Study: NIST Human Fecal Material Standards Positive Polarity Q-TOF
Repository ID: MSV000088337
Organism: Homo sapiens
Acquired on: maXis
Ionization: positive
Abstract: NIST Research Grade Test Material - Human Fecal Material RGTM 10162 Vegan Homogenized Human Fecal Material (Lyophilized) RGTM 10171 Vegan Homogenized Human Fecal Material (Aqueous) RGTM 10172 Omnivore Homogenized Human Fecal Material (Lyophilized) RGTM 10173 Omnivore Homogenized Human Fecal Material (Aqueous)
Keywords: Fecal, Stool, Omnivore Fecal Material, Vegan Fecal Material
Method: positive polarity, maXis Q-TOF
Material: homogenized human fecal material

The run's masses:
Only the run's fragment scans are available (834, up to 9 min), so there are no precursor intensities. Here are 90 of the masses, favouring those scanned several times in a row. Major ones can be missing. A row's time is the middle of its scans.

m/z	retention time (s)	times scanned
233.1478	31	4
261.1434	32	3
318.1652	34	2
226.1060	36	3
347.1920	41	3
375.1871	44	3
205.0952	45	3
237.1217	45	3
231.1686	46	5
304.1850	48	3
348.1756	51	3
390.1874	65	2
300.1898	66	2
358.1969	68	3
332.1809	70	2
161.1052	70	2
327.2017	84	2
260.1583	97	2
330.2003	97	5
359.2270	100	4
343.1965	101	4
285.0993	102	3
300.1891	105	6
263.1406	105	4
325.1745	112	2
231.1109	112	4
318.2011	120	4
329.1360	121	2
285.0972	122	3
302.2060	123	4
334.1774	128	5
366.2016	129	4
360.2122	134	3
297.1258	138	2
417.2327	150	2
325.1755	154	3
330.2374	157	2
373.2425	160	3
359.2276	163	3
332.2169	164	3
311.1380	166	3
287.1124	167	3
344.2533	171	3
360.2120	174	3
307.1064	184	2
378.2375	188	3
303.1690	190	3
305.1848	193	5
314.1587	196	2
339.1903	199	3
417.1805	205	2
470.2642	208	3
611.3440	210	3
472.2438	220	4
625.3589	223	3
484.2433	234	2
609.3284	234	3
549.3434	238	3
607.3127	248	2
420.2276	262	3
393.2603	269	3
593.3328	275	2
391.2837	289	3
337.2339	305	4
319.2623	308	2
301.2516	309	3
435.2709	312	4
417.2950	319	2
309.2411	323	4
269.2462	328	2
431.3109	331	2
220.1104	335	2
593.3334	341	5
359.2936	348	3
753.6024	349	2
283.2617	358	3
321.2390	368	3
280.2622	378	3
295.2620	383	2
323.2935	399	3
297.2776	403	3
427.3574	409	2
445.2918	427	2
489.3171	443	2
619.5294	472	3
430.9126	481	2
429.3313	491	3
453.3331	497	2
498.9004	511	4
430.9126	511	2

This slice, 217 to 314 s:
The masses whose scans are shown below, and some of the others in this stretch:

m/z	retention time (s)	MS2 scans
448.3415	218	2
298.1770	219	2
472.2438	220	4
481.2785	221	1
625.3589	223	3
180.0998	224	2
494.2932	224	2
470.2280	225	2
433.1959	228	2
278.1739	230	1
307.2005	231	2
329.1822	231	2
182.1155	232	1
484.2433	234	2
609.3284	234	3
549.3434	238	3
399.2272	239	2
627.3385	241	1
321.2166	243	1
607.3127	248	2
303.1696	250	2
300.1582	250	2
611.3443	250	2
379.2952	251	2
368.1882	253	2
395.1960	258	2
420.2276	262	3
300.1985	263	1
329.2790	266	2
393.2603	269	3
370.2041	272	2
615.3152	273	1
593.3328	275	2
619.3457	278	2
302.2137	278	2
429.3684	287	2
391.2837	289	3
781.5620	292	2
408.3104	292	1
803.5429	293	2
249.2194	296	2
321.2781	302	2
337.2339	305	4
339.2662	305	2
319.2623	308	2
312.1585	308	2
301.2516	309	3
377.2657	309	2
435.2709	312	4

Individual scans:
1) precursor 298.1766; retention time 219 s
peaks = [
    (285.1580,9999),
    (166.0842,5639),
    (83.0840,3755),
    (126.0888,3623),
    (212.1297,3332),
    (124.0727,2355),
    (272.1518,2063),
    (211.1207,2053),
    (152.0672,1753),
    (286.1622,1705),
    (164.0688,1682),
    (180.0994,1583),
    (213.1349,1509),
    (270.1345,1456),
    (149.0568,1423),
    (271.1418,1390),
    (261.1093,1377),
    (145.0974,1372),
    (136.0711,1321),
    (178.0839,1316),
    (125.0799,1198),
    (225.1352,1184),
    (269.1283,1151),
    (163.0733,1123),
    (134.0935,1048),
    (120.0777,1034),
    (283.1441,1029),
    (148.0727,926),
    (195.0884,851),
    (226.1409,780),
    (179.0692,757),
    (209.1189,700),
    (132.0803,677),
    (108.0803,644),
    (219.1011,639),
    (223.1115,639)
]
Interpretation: Small ions: 132.0803 C9H10N+, 108.0803 C7H10N+, 83.0840 C6H11+.

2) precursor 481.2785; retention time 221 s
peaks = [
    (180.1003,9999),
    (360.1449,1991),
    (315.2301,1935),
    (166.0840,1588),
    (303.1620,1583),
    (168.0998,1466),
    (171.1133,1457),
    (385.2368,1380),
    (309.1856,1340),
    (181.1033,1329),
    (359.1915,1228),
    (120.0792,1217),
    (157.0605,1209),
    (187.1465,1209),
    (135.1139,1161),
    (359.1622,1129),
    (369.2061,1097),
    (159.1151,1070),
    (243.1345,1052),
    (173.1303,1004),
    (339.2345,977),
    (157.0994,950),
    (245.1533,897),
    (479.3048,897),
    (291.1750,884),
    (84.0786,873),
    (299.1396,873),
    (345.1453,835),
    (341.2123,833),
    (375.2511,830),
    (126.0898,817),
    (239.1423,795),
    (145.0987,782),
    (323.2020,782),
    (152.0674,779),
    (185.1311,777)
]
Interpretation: Small ions: 173.1303 C13H17+, 159.1151 C12H15+, 157.0994 C12H13+, 84.0786 C5H10N+.

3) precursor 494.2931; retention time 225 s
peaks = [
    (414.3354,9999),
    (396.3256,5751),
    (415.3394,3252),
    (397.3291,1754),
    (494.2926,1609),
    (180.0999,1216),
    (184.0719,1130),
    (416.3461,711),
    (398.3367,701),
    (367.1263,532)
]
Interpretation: Likely formula C27H43NO5S ([M+H]+, ion C27H44NO5S+). Confidence 0.79.
Fragment ions:
  180.0999 C10H14NO2+
  398.3367 C27H44NO+ (loss of O4S)
  414.3354 C27H44NO2+ (loss of SO3)
  494.2926 C27H44NO5S+ precursor

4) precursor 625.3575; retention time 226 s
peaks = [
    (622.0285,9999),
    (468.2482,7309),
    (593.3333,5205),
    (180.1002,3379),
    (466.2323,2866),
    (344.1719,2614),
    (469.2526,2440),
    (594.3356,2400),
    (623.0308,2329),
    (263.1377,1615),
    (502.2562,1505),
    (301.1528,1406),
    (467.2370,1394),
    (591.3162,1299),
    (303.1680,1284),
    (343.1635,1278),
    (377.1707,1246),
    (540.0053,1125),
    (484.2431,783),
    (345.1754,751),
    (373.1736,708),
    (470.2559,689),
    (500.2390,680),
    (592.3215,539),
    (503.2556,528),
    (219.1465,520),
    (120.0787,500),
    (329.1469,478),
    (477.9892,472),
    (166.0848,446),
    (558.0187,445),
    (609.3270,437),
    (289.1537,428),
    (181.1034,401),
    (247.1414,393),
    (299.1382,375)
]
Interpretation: Likely formula C34H48N4O7 ([M+H]+, ion C34H49N4O7+). Confidence 0.91.
Fragment ions:
  166.0848 C9H12NO2+
  180.1002 C10H14NO2+
  219.1465 C13H19N2O+
  263.1377 C14H19N2O3+
  301.1528 C17H21N2O3+
  303.1680 C17H23N2O3+
  329.1469 C18H21N2O4+
  344.1719 C22H22N3O+
  377.1707 C24H25O4+
  466.2323 C31H32NO3+
  468.2482 C31H34NO3+
  484.2431 C31H34NO4+
  500.2390 C31H34NO5+
  502.2562 C31H36NO5+

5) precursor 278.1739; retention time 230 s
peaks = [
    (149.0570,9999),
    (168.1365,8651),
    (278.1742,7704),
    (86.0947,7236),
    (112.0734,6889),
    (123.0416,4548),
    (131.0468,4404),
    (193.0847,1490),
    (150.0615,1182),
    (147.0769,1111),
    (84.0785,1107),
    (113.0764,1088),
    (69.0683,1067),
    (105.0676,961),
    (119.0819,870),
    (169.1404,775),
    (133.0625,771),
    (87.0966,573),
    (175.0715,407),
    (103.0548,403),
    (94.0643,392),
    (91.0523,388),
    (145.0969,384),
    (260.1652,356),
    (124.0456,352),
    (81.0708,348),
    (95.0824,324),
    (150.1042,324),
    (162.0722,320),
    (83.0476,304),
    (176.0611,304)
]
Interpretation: [M+H]+ of C16H23NO3, probably O=C(CCCCc1ccc(O)c(O)c1)N1CCCCC1. Confidence 0.75. Class: Piperidines.
Fragment ions:
  69.0683 C5H9+
  84.0785 C5H10N+ tetrahydropyridinium (piperidine type)
  86.0947 C5H12N+ from *N1CCCCC1
  105.0676 C8H9+
  112.0734 C6H10NO+ from *C(=O)N1CCCCC1
  123.0416 C7H7O2+ from *Cc1ccc(O)c(O)c1
  131.0468 C9H7O+
  133.0625 C9H9O+
  149.0570 C9H9O2+
  168.1365 C10H18NO+ from *CCCCC(=O)N1CCCCC1
  193.0847 C11H13O3+ from *C(=O)CCCCc1ccc(O)c(O)c1
  278.1742 C16H24NO3+ precursor
Possible structures for C16H23NO3 [M+H]+ (probability):
  O=C(CCCCc1ccc(O)c(O)c1)N1CCCCC1, p=0.75
  not listed, p=0.25

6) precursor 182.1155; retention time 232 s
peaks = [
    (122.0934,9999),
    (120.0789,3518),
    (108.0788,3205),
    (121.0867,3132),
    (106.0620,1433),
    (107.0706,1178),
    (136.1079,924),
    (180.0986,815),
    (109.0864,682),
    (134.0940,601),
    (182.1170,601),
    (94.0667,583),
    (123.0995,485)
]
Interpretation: Likely formula C10H15NO2 ([M+H]+, ion C10H16NO2+). Some main peaks are unassigned, so the spectrum may be mixed.

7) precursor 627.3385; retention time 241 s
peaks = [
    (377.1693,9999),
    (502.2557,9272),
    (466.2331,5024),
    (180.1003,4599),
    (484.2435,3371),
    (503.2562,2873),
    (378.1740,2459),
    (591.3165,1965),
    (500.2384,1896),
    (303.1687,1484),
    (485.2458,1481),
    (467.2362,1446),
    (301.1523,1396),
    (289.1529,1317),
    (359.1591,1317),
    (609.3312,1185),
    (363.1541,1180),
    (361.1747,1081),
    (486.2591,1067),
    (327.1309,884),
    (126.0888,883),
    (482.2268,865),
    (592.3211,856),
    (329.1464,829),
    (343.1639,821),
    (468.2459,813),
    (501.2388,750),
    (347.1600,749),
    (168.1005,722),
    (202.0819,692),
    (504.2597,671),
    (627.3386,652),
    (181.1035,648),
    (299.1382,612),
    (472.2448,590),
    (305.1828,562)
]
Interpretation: Likely formula C33H46N4O8 ([M+H]+, ion C33H47N4O8+). Confidence 0.77.
Fragment ions:
  168.1005 C9H14NO2+
  180.1003 C10H14NO2+
  289.1529 C16H21N2O3+
  301.1523 C17H21N2O3+
  305.1828 C17H25N2O3+
  327.1309 C18H19N2O4+
  329.1464 C18H21N2O4+
  347.1600 C23H23O3+
  359.1591 C24H23O3+
  361.1747 C24H25O3+
  363.1541 C23H23O4+
  466.2331 C31H32NO3+
  472.2448 C30H34NO4+
  484.2435 C31H34NO4+
  486.2591 C31H36NO4+
  500.2384 C31H34NO5+
  502.2557 C31H36NO5+
  627.3386 C33H47N4O8+ precursor

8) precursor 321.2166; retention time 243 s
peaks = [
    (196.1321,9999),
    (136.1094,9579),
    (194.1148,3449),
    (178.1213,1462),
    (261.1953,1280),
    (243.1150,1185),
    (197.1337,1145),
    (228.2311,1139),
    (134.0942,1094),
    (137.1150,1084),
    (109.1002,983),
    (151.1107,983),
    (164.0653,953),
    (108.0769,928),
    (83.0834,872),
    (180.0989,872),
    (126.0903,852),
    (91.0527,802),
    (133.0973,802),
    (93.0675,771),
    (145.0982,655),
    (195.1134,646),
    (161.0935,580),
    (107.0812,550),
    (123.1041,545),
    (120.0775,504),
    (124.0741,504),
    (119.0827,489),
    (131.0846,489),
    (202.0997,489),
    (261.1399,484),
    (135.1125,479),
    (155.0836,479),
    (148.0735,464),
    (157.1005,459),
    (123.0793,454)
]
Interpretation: Best ion formula, uncertain: C18H29N2O3+. Confidence 0.66.
Fragment ions:
  83.0834 C6H11+
  91.0527 C7H7+
  107.0812 C3H11N2O2+
  109.1002 C8H13+
  123.0793 C8H11O+
  124.0741 C7H10NO+
  126.0903 C7H12NO+
  131.0846 C10H11+
  134.0942 C9H12N+
  135.1125 C5H15N2O2+
  136.1094 C9H14N+
  148.0735 C9H10NO+
  151.1107 C10H15O+
  155.0836 C12H11+
  157.1005 C12H13+
  161.0935 C11H13O+
  178.1213 C11H16NO+
  180.0989 C10H14NO2+
  194.1148 C11H16NO2+
  195.1134 C15H15+
  196.1321 C11H18NO2+
  261.1953 C16H25N2O+ (loss of C2H4O2)

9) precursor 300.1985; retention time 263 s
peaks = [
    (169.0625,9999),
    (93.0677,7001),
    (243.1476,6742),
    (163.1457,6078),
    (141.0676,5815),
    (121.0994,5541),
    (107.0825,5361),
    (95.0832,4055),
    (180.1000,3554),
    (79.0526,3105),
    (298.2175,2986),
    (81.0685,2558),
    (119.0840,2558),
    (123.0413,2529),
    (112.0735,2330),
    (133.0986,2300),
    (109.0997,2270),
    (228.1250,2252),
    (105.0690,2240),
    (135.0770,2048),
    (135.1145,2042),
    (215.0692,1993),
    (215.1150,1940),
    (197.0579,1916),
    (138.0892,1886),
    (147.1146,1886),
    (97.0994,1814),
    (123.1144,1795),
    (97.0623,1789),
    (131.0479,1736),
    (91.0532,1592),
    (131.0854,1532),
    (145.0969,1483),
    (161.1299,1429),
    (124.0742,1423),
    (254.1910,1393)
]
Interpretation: Precursor loses CH2O2 to 254.1910. Small ions: 121.0994 C9H13+, 109.0997 C8H13+, 97.0994 C7H13+, 91.0532 C7H7+. Commonly read as 91.0532 (benzyl or tropylium), though other structures fit.

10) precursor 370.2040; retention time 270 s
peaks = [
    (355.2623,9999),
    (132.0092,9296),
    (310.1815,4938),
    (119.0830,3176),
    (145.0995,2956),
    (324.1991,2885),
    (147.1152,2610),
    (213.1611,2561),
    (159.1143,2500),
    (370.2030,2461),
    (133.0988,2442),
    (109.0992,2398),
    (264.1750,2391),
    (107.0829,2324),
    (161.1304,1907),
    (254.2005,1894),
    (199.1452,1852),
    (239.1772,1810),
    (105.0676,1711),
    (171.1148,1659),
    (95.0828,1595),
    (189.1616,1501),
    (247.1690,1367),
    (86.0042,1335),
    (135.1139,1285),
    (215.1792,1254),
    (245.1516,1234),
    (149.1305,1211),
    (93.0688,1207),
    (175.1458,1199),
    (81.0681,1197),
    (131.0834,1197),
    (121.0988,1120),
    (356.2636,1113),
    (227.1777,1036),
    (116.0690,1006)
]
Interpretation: Best ion formula, uncertain: C19H32NO4S+. Confidence 0.61.
Fragment ions:
  81.0681 C6H9+
  86.0042 C3H4NS+
  93.0688 C7H9+
  105.0676 C8H9+
  109.0992 C8H13+
  116.0690 C5H10NO2+
  119.0830 C9H11+
  121.0988 C9H13+
  131.0834 C10H11+
  132.0092 C4H6NO2S+
  133.0988 C10H13+
  145.0995 C11H13+
  147.1152 C11H15+
  149.1305 C11H17+
  159.1143 C12H15+
  161.1304 C12H17+
  171.1148 C13H15+
  175.1458 C13H19+
  189.1616 C14H21+
  199.1452 C15H19+
  213.1611 C16H21+
  215.1792 C13H27S+
  227.1777 C17H23+
  239.1772 C18H23+
  245.1516 C16H21O2+
  247.1690 C13H27O2S+
  264.1750 C16H26NS+
  310.1815 C17H28NO2S+ (loss of C2H4O2)
  370.2030 C19H32NO4S+ precursor

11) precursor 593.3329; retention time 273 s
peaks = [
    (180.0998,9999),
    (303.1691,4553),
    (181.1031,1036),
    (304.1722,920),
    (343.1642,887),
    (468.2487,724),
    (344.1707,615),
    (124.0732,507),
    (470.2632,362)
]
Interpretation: Tentatively Urobilinogen, CCC1=C(C)C(Cc2[nH]c(Cc3[nH]c(CC4NC(=O)C(C)=C4CC)c(C)c3CCC(=O)O)c(CCC(=O)O)c2C)NC1=O (C33H44N4O6, [M+H]+). Confidence 0.65.
Fragment ions:
  180.0998 C10H14NO2+
  344.1707 C22H22N3O+
  468.2487 C31H34NO3+
Possible structures for C33H44N4O6 [M+H]+ (probability):
  Urobilinogen, CCC1=C(C)C(Cc2[nH]c(Cc3[nH]c(CC4NC(=O)C(C)=C4CC)c(C)c3CCC(=O)O)c(CCC(=O)O)c2C)NC1=O, p=0.65
  CCC1=C(C)C(Cc2[nH]c(Cc3[nH]c(CC4NC(=O)C(CC)=C4C)c(C)c3CCC(=O)O)c(CCC(=O)O)c2C)NC1=O, p=0.06
  not listed, p=0.29

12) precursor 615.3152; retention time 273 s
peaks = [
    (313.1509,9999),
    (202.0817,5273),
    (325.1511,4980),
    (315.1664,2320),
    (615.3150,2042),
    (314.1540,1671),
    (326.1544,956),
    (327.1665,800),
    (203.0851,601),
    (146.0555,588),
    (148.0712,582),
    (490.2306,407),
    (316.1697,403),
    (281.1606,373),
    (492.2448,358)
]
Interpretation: Appears at about the same time as scan 11, and together they fit one molecule, C33H44N4O6, as [M+H]+ there and [M+Na]+ here. [M+Na]+ of C33H44N4O6; a weak lead is Urobilinogen, CCC1=C(C)C(Cc2[nH]c(Cc3[nH]c(CC4NC(=O)C(C)=C4CC)c(C)c3CCC(=O)O)c(CCC(=O)O)c2C)NC1=O or something close to it. Confidence 0.51.
Fragment ions:
  202.0817 C10H13NNaO2+
  615.3150 C33H44N4NaO6+ precursor
Possible structures for C33H44N4O6 [M+Na]+ (probability):
  Urobilinogen, CCC1=C(C)C(Cc2[nH]c(Cc3[nH]c(CC4NC(=O)C(C)=C4CC)c(C)c3CCC(=O)O)c(CCC(=O)O)c2C)NC1=O, p=0.48
  CCC1=C(C)C(Cc2[nH]c(Cc3[nH]c(CC4NC(=O)C(CC)=C4C)c(C)c3CCC(=O)O)c(CCC(=O)O)c2C)NC1=O, p=0.16
  not listed, p=0.36

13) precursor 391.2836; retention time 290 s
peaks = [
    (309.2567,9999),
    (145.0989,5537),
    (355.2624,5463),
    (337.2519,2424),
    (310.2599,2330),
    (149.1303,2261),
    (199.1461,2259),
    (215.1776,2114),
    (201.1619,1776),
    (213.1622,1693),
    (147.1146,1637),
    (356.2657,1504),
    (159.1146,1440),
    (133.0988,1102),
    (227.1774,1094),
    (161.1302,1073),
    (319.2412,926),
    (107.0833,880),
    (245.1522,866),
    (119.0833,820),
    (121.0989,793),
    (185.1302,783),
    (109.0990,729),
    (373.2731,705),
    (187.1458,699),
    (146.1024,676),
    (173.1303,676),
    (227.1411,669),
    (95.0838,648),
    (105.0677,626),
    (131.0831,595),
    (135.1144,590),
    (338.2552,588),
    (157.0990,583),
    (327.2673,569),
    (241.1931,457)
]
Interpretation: Level 2: 12-Ketolithocholic acid | C24H38O4 | [M+H]+ | C1CC2(C)C(CCC3C2CC(=O)C2(C)C(C(C)CCC(=O)O)CCC32)CC1O.
Fragment ions:
  95.0838 C7H11+
  105.0677 C8H9+
  107.0833 C8H11+
  109.0990 C8H13+
  119.0833 C9H11+
  121.0989 C9H13+
  131.0831 C10H11+
  133.0988 C10H13+
  135.1144 C10H15+
  145.0989 C11H13+
  147.1146 C11H15+
  149.1303 C11H17+
  157.0990 C12H13+
  159.1146 C12H15+
  161.1302 C12H17+
  173.1303 C13H17+
  185.1302 C14H17+
  187.1458 C14H19+
  199.1461 C15H19+
  201.1619 C15H21+
  213.1622 C16H21+
  215.1776 C16H23+
  227.1774 C17H23+
  241.1931 C18H25+
  245.1522 C16H21O2+
  309.2567 C23H33+

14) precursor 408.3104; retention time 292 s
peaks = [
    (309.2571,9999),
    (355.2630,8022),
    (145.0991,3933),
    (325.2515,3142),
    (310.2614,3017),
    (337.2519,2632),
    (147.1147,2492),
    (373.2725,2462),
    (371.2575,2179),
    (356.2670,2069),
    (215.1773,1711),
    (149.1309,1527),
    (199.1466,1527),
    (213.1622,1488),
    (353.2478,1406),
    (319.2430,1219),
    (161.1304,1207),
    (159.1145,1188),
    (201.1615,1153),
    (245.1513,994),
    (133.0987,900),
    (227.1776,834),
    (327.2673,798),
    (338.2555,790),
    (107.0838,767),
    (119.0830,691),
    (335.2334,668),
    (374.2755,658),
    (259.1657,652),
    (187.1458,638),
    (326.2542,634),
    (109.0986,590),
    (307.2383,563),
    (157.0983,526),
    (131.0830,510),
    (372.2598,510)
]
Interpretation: Appears at about the same time as scan 13, and the two masses fit one molecule, C24H38O4, as [M+H]+ there and [M+NH4]+ here. So this ion is probably C24H42NO4+.

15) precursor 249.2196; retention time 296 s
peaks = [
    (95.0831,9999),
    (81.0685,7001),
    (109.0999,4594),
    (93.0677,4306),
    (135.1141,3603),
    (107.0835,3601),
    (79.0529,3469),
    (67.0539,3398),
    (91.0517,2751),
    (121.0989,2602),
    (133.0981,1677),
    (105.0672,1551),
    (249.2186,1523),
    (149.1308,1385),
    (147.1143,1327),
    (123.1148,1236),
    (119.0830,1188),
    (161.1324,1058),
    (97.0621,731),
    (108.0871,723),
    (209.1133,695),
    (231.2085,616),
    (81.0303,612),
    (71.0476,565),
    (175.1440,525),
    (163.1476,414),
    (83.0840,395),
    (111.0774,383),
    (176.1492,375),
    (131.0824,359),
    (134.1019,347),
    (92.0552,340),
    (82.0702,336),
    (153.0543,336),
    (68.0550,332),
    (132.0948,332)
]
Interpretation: Ion formula C17H29O+; adduct and structure open. Confidence 1.00.
Fragment ions:
  67.0539 C5H7+
  71.0476 C4H7O+
  79.0529 C6H7+
  81.0685 C6H9+
  93.0677 C7H9+
  107.0835 C8H11+
  109.0999 C8H13+
  119.0830 C9H11+
  121.0989 C9H13+
  123.1148 C9H15+
  135.1141 C10H15+
  147.1143 C11H15+
  149.1308 C11H17+
  163.1476 C12H19+ (loss of C5H10O)
  231.2085 C17H27+ (loss of H2O)
  249.2186 C17H29O+ precursor

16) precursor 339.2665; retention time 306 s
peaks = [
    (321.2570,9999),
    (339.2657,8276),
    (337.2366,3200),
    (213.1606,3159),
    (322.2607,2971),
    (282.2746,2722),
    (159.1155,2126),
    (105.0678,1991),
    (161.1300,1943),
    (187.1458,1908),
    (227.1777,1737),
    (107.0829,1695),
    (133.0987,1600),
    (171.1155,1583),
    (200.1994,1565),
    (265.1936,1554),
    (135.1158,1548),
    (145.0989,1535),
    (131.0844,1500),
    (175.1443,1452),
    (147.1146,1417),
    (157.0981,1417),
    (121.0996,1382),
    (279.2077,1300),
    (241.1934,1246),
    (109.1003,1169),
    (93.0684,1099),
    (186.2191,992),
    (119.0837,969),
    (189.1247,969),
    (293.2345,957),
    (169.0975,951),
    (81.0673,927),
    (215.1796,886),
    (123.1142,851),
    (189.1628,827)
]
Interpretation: Best ion formula, uncertain: C24H35O+. Confidence 0.77.
Fragment ions:
  93.0684 C7H9+
  105.0678 C8H9+
  109.1003 C8H13+
  119.0837 C9H11+
  121.0996 C9H13+
  123.1142 C9H15+
  131.0844 C10H11+
  133.0987 C10H13+
  135.1158 C10H15+
  145.0989 C11H13+
  147.1146 C11H15+
  159.1155 C12H15+
  161.1300 C12H17+
  171.1155 C13H15+
  187.1458 C14H19+
  189.1247 C13H17O+
  189.1628 C14H21+
  213.1606 C16H21+
  227.1777 C17H23+
  241.1934 C18H25+ (loss of C6H10O)
  265.1936 C20H25+ (loss of C4H10O)
  279.2077 C21H27+ (loss of C3H8O)
  339.2657 C24H35O+ precursor
Possible structures for C24H34O [M+H]+ (probability):
  CC12CCC3C(CCC4CC(=C5C=CC=C5)CCC43C)C1CCC2O, p=0.15
  C=C1CC2(C)C(CCC23OCCC3=CC)C2CCC3=CCCCC3C12, p=0.06
  C=C1CC2(CC)C(CCC23OCCC3=C)C2CCC3=CCCCC3C12, p=0.04
  not listed, p=0.75

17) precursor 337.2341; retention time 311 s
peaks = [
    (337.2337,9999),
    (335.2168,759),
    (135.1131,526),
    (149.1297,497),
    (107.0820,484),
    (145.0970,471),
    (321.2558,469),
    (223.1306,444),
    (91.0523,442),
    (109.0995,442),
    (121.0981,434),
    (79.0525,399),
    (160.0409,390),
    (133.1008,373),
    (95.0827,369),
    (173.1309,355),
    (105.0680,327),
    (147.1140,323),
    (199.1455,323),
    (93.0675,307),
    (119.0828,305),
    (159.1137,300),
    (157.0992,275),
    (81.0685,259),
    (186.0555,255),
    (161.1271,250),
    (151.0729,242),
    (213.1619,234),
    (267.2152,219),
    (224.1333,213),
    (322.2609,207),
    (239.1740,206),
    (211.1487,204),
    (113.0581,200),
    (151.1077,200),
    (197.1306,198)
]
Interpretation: Best ion formula, uncertain: C20H33O4+.

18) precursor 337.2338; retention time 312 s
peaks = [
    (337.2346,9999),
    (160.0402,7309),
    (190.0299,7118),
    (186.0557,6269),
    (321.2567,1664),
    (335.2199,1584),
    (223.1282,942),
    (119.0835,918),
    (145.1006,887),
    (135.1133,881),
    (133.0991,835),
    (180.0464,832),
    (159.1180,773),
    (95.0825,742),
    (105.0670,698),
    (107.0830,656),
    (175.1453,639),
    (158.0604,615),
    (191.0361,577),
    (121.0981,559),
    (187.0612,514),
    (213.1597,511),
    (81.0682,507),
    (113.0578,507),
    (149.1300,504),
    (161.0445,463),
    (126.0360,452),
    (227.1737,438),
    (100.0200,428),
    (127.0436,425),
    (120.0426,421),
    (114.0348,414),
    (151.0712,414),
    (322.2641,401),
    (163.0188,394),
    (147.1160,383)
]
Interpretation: Best ion formula, uncertain: C20H33O4+. Some main peaks are unassigned, so the spectrum may be mixed.

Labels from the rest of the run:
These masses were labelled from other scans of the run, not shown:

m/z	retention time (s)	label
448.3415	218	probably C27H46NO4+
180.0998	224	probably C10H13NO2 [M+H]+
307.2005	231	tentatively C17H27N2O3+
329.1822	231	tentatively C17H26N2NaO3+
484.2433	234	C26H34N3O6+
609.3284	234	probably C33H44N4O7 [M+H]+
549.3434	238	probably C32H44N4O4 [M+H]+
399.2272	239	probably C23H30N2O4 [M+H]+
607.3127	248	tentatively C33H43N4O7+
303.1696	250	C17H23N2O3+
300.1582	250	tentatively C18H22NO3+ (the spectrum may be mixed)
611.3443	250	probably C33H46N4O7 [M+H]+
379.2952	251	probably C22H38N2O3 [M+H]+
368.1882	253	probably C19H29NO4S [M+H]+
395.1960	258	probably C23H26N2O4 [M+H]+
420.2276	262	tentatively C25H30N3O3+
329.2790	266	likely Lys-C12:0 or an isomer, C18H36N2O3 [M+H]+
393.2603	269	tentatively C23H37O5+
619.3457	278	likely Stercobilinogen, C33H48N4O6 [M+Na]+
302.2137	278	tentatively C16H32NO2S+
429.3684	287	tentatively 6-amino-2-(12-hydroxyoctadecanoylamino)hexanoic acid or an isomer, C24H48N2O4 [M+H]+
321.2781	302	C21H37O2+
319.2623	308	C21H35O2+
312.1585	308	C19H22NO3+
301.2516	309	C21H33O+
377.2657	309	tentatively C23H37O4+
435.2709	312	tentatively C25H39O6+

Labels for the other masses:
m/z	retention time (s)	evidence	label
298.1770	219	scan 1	unlabelled
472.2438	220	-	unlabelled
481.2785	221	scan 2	unlabelled
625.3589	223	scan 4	probably C34H48N4O7 [M+H]+
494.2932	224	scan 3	probably C27H43NO5S [M+H]+
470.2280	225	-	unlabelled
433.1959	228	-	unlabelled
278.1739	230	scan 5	likely O=C(CCCCc1ccc(O)c(O)c1)N1CCCCC1, C16H23NO3 [M+H]+
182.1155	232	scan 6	probably C10H15NO2 [M+H]+ (the spectrum may be mixed)
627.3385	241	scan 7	probably C33H46N4O8 [M+H]+
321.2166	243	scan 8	tentatively C18H29N2O3+
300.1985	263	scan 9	unlabelled
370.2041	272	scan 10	tentatively C19H32NO4S+
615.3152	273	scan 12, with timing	probably [M+Na]+ of the molecule that gives 593.3328 (tentatively Urobilinogen)
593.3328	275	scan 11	tentatively Urobilinogen, C33H44N4O6 [M+H]+
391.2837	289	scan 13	putatively 12-Ketolithocholic acid, C24H38O4 [M+H]+
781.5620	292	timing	probably [2M+H]+ of the molecule that gives 391.2837 (putatively 12-Ketolithocholic acid)
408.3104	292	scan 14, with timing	probably [M+NH4]+ of the molecule that gives 391.2837 (putatively 12-Ketolithocholic acid)
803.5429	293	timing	probably [2M+Na]+ of the molecule that gives 391.2837 (putatively 12-Ketolithocholic acid)
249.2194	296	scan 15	C17H29O+
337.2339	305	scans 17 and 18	tentatively C20H33O4+
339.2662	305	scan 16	tentatively C24H35O+

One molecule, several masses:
- At 275 s, 2 masses probably come from one molecule, tentatively Urobilinogen (C33H44N4O6): 593.3328 [M+H]+ and 615.3152 [M+Na]+.
- At 289 s, 4 masses probably come from one molecule, putatively 12-Ketolithocholic acid (C24H38O4): 391.2837 [M+H]+, 408.3104 [M+NH4]+, 781.5620 [2M+H]+ and 803.5429 [2M+Na]+.